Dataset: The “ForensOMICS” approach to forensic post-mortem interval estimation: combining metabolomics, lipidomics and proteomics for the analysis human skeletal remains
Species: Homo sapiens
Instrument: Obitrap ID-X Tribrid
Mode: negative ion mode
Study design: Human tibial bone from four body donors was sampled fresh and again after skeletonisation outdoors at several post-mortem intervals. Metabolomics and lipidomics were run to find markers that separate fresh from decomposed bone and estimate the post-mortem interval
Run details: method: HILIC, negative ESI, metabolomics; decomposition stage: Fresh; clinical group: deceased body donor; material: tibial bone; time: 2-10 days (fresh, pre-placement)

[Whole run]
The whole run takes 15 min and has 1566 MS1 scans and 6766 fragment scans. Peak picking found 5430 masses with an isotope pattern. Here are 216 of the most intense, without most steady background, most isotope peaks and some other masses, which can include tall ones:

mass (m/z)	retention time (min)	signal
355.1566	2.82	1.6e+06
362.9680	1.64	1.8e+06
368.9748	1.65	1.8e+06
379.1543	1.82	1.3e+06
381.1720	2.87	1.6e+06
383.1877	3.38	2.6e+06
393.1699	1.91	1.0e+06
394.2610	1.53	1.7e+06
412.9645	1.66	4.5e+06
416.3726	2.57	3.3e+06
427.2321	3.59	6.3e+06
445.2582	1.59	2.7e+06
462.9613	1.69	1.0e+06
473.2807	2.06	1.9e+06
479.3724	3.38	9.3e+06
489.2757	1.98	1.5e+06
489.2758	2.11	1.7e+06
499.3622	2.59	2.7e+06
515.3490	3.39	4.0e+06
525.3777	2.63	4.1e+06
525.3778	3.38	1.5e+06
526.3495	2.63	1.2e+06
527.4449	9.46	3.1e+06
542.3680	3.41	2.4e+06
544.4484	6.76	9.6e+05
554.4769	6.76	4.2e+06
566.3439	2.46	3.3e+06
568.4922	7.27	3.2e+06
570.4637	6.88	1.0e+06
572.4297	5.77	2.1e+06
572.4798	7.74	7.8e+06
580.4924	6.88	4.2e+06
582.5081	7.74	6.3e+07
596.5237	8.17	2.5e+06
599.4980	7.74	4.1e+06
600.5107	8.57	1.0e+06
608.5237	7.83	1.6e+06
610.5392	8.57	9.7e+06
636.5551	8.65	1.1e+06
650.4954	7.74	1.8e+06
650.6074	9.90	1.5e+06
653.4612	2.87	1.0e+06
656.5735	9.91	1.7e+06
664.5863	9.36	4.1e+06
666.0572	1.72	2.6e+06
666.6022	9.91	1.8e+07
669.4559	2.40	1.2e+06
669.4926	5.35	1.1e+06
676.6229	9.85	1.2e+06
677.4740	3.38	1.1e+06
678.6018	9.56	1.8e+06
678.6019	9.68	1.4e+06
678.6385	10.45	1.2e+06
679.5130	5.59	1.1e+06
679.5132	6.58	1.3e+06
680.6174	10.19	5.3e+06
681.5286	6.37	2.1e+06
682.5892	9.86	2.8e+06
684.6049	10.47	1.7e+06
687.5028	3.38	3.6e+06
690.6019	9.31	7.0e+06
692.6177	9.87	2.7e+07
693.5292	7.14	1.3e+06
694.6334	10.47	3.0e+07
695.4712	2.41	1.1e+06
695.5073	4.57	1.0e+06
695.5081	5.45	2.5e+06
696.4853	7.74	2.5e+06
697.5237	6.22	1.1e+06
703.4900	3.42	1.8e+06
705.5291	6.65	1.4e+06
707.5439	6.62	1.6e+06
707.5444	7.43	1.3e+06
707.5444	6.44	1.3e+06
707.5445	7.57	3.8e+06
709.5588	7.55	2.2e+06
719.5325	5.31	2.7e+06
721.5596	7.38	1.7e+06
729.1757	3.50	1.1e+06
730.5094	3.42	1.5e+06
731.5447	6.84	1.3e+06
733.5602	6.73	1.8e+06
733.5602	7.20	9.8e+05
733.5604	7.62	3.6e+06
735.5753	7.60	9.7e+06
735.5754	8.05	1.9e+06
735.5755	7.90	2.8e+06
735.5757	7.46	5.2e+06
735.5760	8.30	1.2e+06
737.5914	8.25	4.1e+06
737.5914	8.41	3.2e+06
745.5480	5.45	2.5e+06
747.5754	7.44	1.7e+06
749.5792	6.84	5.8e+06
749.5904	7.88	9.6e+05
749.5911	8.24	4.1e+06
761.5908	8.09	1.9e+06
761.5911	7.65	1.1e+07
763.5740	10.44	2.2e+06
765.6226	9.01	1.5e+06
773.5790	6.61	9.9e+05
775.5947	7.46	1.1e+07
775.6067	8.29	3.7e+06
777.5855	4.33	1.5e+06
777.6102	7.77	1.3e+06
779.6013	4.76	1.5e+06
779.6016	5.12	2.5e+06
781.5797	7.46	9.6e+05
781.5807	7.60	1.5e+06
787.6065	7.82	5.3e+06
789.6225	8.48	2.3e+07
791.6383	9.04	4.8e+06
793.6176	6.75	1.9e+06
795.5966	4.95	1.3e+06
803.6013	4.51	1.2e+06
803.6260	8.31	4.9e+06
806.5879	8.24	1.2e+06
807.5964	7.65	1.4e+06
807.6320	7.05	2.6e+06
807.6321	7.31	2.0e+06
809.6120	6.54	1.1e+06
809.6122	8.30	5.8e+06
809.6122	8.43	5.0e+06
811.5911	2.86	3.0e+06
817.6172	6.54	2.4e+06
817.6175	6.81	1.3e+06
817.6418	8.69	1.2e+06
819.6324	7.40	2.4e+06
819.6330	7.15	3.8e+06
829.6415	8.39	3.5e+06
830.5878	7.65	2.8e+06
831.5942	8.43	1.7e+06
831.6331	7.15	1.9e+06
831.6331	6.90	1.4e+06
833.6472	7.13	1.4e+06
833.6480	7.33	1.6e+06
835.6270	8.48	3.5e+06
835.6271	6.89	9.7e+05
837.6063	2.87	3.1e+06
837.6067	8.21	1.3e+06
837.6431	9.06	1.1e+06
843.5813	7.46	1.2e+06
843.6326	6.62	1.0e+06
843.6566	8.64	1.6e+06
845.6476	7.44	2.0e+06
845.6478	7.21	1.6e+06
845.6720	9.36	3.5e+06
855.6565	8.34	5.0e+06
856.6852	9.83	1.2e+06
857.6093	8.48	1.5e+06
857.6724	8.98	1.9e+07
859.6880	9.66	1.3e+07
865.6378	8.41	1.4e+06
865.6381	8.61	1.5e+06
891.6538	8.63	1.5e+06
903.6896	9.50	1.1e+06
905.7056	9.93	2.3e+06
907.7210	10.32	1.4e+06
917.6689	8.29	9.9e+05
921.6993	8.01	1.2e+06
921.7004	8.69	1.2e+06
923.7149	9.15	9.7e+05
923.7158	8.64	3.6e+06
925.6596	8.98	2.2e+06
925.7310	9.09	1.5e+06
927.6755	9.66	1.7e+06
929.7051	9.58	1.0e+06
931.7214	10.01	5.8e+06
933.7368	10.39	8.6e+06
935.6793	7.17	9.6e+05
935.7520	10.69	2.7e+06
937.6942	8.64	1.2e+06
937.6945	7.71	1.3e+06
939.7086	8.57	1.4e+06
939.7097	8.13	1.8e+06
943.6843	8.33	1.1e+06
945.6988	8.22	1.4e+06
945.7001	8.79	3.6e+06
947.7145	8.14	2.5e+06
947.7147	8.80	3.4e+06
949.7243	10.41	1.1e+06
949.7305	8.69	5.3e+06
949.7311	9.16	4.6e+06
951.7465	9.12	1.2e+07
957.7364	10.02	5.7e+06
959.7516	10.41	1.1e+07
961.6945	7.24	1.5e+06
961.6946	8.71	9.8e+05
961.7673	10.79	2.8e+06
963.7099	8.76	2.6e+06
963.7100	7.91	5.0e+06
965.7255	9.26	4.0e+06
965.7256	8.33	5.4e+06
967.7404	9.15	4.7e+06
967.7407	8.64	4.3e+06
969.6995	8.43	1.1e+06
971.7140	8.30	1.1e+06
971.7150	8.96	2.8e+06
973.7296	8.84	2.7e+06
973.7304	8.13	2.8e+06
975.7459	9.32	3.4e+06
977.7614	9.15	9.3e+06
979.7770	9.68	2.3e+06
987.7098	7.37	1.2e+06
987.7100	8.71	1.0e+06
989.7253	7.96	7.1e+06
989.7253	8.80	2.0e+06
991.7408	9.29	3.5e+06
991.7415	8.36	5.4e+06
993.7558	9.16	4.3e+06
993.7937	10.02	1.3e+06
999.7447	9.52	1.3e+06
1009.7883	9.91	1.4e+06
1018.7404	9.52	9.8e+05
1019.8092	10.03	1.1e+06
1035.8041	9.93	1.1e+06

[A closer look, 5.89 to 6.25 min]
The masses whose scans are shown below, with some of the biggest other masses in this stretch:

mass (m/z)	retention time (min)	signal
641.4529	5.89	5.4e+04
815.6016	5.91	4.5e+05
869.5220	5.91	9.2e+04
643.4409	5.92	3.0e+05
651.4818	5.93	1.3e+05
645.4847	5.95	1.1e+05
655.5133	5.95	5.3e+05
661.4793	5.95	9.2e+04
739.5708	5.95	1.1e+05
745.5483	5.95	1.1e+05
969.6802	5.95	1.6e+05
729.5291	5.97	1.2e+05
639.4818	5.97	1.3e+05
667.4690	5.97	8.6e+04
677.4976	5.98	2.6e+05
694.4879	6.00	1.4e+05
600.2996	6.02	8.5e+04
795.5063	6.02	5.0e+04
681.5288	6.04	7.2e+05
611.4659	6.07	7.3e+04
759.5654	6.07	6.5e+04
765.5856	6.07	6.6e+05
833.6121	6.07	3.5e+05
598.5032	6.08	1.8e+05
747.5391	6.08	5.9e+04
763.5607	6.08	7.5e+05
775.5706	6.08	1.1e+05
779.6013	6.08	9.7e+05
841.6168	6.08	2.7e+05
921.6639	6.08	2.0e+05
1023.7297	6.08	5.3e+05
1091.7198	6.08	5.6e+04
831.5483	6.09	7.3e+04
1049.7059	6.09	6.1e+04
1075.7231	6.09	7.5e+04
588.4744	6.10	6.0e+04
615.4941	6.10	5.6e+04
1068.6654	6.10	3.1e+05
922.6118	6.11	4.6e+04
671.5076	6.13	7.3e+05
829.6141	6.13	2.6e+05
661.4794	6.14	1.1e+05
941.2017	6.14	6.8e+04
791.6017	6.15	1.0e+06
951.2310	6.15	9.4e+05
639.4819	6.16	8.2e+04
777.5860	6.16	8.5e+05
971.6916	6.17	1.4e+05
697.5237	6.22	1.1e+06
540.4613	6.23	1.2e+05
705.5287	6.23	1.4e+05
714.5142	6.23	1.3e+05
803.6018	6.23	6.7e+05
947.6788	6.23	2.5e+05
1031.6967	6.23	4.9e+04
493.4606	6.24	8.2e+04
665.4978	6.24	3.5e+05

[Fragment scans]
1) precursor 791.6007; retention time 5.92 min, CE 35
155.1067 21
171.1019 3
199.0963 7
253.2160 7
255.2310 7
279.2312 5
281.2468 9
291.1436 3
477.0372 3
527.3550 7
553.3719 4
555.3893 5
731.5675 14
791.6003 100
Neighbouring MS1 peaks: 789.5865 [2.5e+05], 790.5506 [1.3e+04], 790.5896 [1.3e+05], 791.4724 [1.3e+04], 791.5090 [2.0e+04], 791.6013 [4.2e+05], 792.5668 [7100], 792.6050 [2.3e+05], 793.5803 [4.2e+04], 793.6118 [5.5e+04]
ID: Ion formula probably C47H83O9-.
Peak formulas, by exact mass:
  155.1067: C9H15O2-
  171.1019: C9H15O3-
  199.0963: C10H15O4-
  253.2160: C16H29O2-
  255.2310: C16H31O2-
  279.2312: C18H31O2-
  281.2468: C18H33O2-
  291.1436: C13H23O7-
  527.3550: C29H51O8-
  553.3719: C31H53O8-
  555.3893: C31H55O8-
  791.6003: C47H83O9- precursor

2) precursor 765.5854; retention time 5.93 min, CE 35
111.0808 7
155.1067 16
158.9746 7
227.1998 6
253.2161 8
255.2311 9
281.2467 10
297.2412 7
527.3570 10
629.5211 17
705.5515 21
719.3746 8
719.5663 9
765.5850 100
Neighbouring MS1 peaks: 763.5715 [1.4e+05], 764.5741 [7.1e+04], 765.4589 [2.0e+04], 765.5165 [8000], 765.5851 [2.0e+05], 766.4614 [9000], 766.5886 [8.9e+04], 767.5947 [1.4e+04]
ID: Ion formula probably C45H81O9-. A better scan would help confirm this.
Peak formulas, by exact mass:
  111.0808: C7H11O-
  155.1067: C9H15O2-
  227.1998: C14H27O2-
  253.2161: C16H29O2-
  255.2311: C16H31O2-
  281.2467: C18H33O2-
  297.2412: C18H33O3-
  527.3570: C29H51O8-
  765.5850: C45H81O9- precursor

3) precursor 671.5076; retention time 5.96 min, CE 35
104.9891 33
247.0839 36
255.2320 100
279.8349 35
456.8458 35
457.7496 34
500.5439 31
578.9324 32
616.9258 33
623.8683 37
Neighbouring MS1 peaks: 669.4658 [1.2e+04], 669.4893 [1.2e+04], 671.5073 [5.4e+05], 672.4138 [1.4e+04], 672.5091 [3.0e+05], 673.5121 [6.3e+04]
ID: Likely inorganic or metal-containing ion.

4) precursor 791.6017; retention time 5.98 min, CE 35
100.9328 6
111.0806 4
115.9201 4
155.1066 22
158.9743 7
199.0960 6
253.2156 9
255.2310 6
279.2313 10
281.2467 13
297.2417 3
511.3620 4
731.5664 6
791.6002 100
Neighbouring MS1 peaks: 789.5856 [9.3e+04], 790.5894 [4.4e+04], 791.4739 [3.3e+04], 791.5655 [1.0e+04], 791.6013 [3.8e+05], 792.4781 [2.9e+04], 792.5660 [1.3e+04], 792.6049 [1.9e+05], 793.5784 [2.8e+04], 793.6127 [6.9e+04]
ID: Ion formula probably C47H83O9-.
Peak formulas, by exact mass:
  111.0806: C7H11O-
  155.1066: C9H15O2-
  199.0960: C10H15O4-
  253.2156: C16H29O2-
  255.2310: C16H31O2-
  279.2313: C18H31O2-
  281.2467: C18H33O2-
  297.2417: C18H33O3-
  511.3620: C29H51O7-
  791.6002: C47H83O9- precursor

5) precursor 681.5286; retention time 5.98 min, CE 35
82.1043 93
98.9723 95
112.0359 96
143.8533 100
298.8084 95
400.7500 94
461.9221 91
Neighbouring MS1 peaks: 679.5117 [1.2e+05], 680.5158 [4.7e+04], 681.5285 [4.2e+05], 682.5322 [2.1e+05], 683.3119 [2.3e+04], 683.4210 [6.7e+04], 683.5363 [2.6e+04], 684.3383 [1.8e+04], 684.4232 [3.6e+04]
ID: Likely inorganic or metal-containing ion.

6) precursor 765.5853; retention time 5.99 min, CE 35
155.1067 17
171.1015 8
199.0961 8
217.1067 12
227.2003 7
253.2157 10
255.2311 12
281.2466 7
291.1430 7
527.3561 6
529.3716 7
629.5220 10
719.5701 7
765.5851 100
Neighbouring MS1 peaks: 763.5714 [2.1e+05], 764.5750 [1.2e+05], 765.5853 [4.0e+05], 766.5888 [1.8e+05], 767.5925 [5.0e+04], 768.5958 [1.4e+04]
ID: Ion formula probably C45H81O9-.
Peak formulas, by exact mass:
  155.1067: C9H15O2-
  171.1015: C9H15O3-
  199.0961: C10H15O4-
  217.1067: C10H17O5-
  227.2003: C14H27O2-
  253.2157: C16H29O2-
  255.2311: C16H31O2-
  281.2466: C18H33O2-
  291.1430: C13H23O7-
  527.3561: C29H51O8-
  529.3716: C29H53O8-
  629.5220: C44H69O2-
  765.5851: C45H81O9- precursor

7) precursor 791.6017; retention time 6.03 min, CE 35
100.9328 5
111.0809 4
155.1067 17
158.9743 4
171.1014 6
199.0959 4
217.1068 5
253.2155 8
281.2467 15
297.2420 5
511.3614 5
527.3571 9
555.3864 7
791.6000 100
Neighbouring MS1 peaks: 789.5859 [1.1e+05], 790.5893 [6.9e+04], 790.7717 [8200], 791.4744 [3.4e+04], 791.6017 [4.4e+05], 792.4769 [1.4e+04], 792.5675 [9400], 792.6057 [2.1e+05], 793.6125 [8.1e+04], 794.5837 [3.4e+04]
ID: Ion formula probably C47H83O9-.
Peak formulas, by exact mass:
  111.0809: C7H11O-
  155.1067: C9H15O2-
  171.1014: C9H15O3-
  199.0959: C10H15O4-
  217.1068: C10H17O5-
  253.2155: C16H29O2-
  281.2467: C18H33O2-
  297.2420: C18H33O3-
  511.3614: C29H51O7-
  527.3571: C29H51O8-
  555.3864: C31H55O8-
  791.6000: C47H83O9- precursor

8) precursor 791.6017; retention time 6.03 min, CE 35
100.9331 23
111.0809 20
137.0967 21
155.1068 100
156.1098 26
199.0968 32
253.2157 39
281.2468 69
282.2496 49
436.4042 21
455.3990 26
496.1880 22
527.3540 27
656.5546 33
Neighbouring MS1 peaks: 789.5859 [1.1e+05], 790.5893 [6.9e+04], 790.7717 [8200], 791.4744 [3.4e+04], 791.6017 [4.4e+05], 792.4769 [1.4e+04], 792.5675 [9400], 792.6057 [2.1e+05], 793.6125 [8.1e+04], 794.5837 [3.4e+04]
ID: Ion formula probably C47H83O9-. A better scan would help confirm this.
Peak formulas, by exact mass:
  111.0809: C7H11O-
  137.0967: C9H13O-
  155.1068: C9H15O2-
  199.0968: C10H15O4-
  253.2157: C16H29O2-
  281.2468: C18H33O2-
  527.3540: C29H51O8-

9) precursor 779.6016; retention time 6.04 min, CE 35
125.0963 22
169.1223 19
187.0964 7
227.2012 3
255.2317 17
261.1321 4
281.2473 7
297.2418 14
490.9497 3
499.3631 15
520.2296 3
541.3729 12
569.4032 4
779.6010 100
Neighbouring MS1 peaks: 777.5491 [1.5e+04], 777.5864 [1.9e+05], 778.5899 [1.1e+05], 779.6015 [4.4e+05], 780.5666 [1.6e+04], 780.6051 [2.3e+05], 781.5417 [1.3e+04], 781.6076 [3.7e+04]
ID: Ion formula probably C46H83O9-.
Peak formulas, by exact mass:
  125.0963: C8H13O-
  169.1223: C10H17O2-
  187.0964: C9H15O4-
  227.2012: C14H27O2-
  255.2317: C16H31O2-
  261.1321: C12H21O6-
  281.2473: C18H33O2-
  297.2418: C18H33O3-
  499.3631: C28H51O7-
  541.3729: C30H53O8-
  569.4032: C32H57O8-
  779.6010: C46H83O9- precursor

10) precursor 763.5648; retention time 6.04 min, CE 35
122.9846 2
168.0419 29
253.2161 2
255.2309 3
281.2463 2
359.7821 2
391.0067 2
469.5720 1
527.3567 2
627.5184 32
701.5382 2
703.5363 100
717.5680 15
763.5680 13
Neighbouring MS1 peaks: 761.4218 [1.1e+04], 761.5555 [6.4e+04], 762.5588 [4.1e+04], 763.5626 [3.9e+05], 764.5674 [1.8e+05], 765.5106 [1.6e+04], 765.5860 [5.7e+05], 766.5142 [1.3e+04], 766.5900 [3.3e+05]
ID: Probably SM 34:1;O3, C39H79N2O7P, as [M+HCOO]-. A better scan would help confirm this.
Peak formulas, by exact mass:
  168.0419: C4H11NO4P-
  703.5363: C38H76N2O7P- (loss of C2H4O2)

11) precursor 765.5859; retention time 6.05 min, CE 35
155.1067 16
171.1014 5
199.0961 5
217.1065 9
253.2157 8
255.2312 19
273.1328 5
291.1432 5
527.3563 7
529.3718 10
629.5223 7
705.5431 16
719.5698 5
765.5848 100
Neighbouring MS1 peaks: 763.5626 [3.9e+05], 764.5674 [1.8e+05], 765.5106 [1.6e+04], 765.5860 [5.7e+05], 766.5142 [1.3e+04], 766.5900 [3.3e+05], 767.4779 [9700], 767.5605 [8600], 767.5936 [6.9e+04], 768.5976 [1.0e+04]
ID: Ion formula probably C45H81O9-.
Peak formulas, by exact mass:
  155.1067: C9H15O2-
  171.1014: C9H15O3-
  199.0961: C10H15O4-
  217.1065: C10H17O5-
  253.2157: C16H29O2-
  255.2312: C16H31O2-
  273.1328: C13H21O6-
  291.1432: C13H23O7-
  527.3563: C29H51O8-
  529.3718: C29H53O8-
  629.5223: C44H69O2-
  765.5848: C45H81O9- precursor

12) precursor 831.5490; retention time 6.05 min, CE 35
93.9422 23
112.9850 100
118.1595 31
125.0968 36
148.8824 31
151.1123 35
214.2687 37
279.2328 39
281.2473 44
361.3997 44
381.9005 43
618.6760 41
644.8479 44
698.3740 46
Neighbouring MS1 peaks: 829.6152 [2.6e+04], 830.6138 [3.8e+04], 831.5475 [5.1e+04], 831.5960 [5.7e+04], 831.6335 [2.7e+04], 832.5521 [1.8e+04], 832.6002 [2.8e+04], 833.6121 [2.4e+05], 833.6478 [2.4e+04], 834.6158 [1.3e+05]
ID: Comes out with scan 10, and together they fit one molecule, C39H79N2O7P, as [M+HCOO]- there and [M+HCOO+HCOONa]- here. So this ion is probably C41H81N2NaO11P-.

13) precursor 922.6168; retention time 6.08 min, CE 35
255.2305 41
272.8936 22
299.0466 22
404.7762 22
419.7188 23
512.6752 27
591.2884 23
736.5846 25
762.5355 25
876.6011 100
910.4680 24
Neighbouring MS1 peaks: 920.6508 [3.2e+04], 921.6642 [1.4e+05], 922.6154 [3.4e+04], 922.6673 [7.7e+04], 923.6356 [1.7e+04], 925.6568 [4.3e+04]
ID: Ion formula probably C51H89NO11P-. The spectrum may be mixed.
Peak formulas, by exact mass:
  255.2305: C16H31O2-
  591.2884: C28H48O11P-
  762.5355: C44H77NO7P-
  876.6011: C50H87NO9P- (loss of CH2O2)

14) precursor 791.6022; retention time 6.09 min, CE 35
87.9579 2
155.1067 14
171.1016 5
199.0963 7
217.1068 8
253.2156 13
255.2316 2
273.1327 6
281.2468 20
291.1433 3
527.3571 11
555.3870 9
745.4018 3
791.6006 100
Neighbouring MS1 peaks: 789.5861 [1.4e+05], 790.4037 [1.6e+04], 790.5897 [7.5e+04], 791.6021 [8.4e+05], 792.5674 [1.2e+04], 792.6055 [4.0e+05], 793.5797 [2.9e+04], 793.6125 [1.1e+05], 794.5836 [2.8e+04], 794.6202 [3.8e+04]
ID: Ion formula probably C47H83O9-.
Peak formulas, by exact mass:
  155.1067: C9H15O2-
  171.1016: C9H15O3-
  199.0963: C10H15O4-
  217.1068: C10H17O5-
  253.2156: C16H29O2-
  255.2316: C16H31O2-
  273.1327: C13H21O6-
  281.2468: C18H33O2-
  291.1433: C13H23O7-
  527.3571: C29H51O8-
  555.3870: C31H55O8-
  791.6006: C47H83O9- precursor

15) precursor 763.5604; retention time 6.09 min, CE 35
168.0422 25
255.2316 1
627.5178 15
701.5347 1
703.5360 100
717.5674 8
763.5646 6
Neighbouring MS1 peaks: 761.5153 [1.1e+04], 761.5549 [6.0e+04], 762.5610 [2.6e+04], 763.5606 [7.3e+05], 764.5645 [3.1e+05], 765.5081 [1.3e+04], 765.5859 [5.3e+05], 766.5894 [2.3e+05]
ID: Probably SM 34:1;O3, C39H79N2O7P, as [M+HCOO]-. A better scan would help confirm this.
Peak formulas, by exact mass:
  168.0422: C4H11NO4P-
  703.5360: C38H76N2O7P- (loss of C2H4O2)
  763.5646: C40H80N2O9P- precursor

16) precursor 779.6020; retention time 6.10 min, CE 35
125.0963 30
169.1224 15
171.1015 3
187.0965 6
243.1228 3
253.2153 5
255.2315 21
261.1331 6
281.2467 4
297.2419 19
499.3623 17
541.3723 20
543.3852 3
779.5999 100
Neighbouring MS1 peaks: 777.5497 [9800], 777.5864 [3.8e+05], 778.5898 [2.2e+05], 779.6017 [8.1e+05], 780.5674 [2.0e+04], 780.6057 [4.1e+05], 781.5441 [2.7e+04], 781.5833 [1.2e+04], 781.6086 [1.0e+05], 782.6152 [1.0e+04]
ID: Ion formula probably C46H83O9-.
Peak formulas, by exact mass:
  125.0963: C8H13O-
  169.1224: C10H17O2-
  171.1015: C9H15O3-
  187.0965: C9H15O4-
  243.1228: C12H19O5-
  253.2153: C16H29O2-
  255.2315: C16H31O2-
  261.1331: C12H21O6-
  281.2467: C18H33O2-
  297.2419: C18H33O3-
  499.3623: C28H51O7-
  541.3723: C30H53O8-
  543.3852: C30H55O8-
  779.5999: C46H83O9- precursor

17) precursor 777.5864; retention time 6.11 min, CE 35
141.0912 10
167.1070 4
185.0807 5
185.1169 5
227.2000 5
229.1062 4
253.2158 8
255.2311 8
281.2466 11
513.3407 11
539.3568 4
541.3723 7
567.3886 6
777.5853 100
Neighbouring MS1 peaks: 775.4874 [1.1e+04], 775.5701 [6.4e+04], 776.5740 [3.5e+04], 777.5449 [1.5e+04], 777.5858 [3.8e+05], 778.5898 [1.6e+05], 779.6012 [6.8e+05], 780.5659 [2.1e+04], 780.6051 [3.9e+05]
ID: Ion formula probably C46H81O9-.
Peak formulas, by exact mass:
  141.0912: C8H13O2-
  167.1070: C10H15O2-
  185.0807: C9H13O4-
  185.1169: C10H17O3-
  227.2000: C14H27O2-
  229.1062: C11H17O5-
  253.2158: C16H29O2-
  255.2311: C16H31O2-
  281.2466: C18H33O2-
  513.3407: C28H49O8-
  539.3568: C30H51O8-
  541.3723: C30H53O8-
  567.3886: C32H55O8-
  777.5853: C46H81O9- precursor

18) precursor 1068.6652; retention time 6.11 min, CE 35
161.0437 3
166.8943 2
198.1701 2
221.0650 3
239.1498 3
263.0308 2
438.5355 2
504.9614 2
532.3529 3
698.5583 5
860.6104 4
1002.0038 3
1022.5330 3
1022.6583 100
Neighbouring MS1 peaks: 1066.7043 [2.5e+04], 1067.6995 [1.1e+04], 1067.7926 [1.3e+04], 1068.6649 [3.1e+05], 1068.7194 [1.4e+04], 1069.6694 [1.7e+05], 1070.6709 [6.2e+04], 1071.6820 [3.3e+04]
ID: Composition C53H98NO20-; not identified further.
Peak formulas, by exact mass:
  698.5583: C40H76NO8-
  860.6104: C46H86NO13-
  1022.6583: C52H96NO18- (loss of CH2O2)

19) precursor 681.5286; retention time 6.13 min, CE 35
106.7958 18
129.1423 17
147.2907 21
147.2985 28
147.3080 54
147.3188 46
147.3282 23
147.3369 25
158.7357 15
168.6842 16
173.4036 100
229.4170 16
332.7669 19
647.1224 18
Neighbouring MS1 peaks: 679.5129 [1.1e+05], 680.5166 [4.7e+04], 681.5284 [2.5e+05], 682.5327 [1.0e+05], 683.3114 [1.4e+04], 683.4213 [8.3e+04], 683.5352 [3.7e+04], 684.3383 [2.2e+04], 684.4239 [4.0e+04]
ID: Composition C40H73O8-; not identified further. A better scan would help confirm this. Some main peaks are unassigned, so the spectrum may be mixed.

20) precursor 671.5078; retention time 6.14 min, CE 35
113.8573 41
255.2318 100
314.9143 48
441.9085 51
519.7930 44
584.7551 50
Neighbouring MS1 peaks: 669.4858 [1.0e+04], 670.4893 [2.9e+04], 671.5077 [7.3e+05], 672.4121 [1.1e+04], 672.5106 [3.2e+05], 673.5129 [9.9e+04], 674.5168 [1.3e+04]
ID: Likely inorganic or metal-containing ion.

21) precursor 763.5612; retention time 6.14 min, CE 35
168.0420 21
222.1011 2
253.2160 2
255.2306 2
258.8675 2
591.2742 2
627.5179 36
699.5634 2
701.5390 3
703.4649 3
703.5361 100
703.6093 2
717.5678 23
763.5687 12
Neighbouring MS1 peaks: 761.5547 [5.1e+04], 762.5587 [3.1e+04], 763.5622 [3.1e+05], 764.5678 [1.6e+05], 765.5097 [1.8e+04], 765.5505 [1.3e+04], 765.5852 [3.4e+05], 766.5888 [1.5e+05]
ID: Probably SM 34:1;O3, C39H79N2O7P, as [M+HCOO]-. A better scan would help confirm this.
Peak formulas, by exact mass:
  168.0420: C4H11NO4P-
  703.5361: C38H76N2O7P- (loss of C2H4O2)

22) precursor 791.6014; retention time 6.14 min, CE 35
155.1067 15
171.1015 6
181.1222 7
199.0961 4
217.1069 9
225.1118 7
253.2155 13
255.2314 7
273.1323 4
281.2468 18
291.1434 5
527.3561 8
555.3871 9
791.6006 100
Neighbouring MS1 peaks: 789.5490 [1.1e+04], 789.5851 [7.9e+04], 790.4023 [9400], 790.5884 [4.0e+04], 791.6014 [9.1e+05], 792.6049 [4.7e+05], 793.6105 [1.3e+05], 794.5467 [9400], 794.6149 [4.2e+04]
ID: Ion formula probably C47H83O9-.
Peak formulas, by exact mass:
  155.1067: C9H15O2-
  171.1015: C9H15O3-
  181.1222: C11H17O2-
  199.0961: C10H15O4-
  217.1069: C10H17O5-
  225.1118: C12H17O4-
  253.2155: C16H29O2-
  255.2314: C16H31O2-
  273.1323: C13H21O6-
  281.2468: C18H33O2-
  291.1434: C13H23O7-
  527.3561: C29H51O8-
  555.3871: C31H55O8-
  791.6006: C47H83O9- precursor

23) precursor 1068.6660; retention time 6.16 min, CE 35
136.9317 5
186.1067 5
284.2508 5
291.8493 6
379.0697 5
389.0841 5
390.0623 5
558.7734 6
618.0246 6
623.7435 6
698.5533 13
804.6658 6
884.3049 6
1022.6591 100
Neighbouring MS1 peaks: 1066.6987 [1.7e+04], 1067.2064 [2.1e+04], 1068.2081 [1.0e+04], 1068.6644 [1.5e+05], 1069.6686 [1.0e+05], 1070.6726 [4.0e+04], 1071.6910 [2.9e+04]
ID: Ion formula probably C53H98NO20-. A better scan would help confirm this.
Peak formulas, by exact mass:
  379.0697: C10H19O15-
  390.0623: C21H12NO7-
  698.5533: C40H76NO8-
  804.6658: C49H90NO7-
  1022.6591: C52H96NO18- (loss of CH2O2)

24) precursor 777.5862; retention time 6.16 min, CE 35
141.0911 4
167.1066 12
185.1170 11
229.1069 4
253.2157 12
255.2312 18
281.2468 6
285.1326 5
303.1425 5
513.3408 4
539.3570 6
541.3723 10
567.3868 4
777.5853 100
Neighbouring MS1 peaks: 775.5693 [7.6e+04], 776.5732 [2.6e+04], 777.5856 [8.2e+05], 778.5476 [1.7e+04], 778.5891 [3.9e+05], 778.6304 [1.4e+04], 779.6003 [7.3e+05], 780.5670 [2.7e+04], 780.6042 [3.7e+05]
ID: Ion formula probably C46H81O9-.
Peak formulas, by exact mass:
  141.0911: C8H13O2-
  167.1066: C10H15O2-
  185.1170: C10H17O3-
  229.1069: C11H17O5-
  253.2157: C16H29O2-
  255.2312: C16H31O2-
  281.2468: C18H33O2-
  285.1326: C14H21O6-
  303.1425: C14H23O7-
  513.3408: C28H49O8-
  539.3570: C30H51O8-
  541.3723: C30H53O8-
  567.3868: C32H55O8-
  777.5853: C46H81O9- precursor

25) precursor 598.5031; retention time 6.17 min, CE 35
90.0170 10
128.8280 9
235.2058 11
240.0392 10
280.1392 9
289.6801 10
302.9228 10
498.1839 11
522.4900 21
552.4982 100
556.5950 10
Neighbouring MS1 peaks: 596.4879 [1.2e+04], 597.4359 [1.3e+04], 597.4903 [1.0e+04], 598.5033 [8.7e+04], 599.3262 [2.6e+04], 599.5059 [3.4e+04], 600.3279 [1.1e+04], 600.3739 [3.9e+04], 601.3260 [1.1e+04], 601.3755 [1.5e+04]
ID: Ion formula probably C35H68NO6-.
Peak formulas, by exact mass:
  235.2058: C16H27O-
  522.4900: C33H64NO3- (loss of C2H4O3)
  552.4982: C34H66NO4- (loss of CH2O2)

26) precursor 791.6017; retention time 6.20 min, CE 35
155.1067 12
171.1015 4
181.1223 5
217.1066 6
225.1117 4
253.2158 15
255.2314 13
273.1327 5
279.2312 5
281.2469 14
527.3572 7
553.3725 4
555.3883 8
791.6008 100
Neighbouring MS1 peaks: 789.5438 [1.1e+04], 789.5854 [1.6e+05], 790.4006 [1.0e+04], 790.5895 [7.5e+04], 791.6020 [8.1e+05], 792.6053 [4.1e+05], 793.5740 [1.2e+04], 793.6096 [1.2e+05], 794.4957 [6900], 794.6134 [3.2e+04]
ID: Ion formula probably C47H83O9-.
Peak formulas, by exact mass:
  155.1067: C9H15O2-
  171.1015: C9H15O3-
  181.1223: C11H17O2-
  217.1066: C10H17O5-
  225.1117: C12H17O4-
  253.2158: C16H29O2-
  255.2314: C16H31O2-
  273.1327: C13H21O6-
  279.2312: C18H31O2-
  281.2469: C18H33O2-
  527.3572: C29H51O8-
  553.3725: C31H53O8-
  555.3883: C31H55O8-
  791.6008: C47H83O9- precursor

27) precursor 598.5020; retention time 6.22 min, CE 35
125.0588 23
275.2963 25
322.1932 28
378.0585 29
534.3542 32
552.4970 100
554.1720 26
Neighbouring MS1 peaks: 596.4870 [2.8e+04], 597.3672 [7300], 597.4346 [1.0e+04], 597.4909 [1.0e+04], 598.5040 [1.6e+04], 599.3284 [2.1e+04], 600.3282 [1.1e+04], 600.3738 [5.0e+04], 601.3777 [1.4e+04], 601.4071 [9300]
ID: Ion formula probably C35H68NO6-.

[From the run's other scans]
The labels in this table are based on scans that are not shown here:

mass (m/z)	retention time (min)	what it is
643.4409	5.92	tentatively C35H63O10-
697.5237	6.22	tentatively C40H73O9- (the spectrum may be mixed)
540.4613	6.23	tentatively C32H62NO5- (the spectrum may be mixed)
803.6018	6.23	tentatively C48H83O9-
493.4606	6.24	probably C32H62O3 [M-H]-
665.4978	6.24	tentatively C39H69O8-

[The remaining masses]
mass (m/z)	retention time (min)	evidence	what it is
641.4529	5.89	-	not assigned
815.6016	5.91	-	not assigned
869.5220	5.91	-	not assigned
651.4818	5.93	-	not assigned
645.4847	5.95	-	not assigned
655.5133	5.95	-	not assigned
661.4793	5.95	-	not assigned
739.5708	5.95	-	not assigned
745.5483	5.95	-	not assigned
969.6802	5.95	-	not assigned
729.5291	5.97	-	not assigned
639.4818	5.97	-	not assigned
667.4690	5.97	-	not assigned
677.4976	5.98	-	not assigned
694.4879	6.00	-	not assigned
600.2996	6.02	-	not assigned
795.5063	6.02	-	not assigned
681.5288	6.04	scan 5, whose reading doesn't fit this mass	not assigned
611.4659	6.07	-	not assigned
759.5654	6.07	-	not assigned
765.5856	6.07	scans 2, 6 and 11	tentatively C45H81O9-
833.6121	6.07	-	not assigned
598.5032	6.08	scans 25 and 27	tentatively C35H68NO6-, which with 588.4744 and 615.4941 fits [M+HCOO]- of C34H67NO4
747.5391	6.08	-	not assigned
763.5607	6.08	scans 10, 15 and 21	likely SM 34:1;O3, C39H79N2O7P [M+HCOO]-
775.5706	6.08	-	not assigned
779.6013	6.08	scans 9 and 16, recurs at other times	tentatively C46H83O9- (perhaps background, or a peak's tail)
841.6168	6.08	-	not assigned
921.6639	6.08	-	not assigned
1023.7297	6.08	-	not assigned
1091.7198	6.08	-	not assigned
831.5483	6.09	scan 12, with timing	probably [M+HCOO+HCOONa]- of the molecule that gives 763.5607 (likely SM 34:1;O3)
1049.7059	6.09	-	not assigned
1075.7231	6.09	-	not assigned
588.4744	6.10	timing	probably [M+Cl]- of the molecule that gives 598.5032 (tentatively C34H67NO4)
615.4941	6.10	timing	probably [M+NO3]- of the molecule that gives 598.5032 (tentatively C34H67NO4)
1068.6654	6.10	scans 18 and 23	C53H98NO20-
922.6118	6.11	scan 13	tentatively C51H89NO11P- (the spectrum may be mixed)
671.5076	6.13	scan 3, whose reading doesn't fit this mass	not assigned
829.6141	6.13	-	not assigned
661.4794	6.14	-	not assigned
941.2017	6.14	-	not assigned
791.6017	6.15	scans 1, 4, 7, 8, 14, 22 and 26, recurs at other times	tentatively C47H83O9- (perhaps background, or a peak's tail)
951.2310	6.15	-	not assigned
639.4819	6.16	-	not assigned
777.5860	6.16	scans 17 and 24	tentatively C46H81O9-
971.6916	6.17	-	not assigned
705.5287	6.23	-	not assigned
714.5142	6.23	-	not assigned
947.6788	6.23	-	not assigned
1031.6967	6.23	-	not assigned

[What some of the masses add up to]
- At 6.08 min, 2 masses probably come from one molecule, likely SM 34:1;O3 (C39H79N2O7P): 763.5607 [M+HCOO]- and 831.5483 [M+HCOO+HCOONa]-.
- At 6.08 min, 3 masses probably come from one molecule, C34H67NO4: 598.5032 [M+HCOO]-, 588.4744 [M+Cl]- and 615.4941 [M+NO3]-.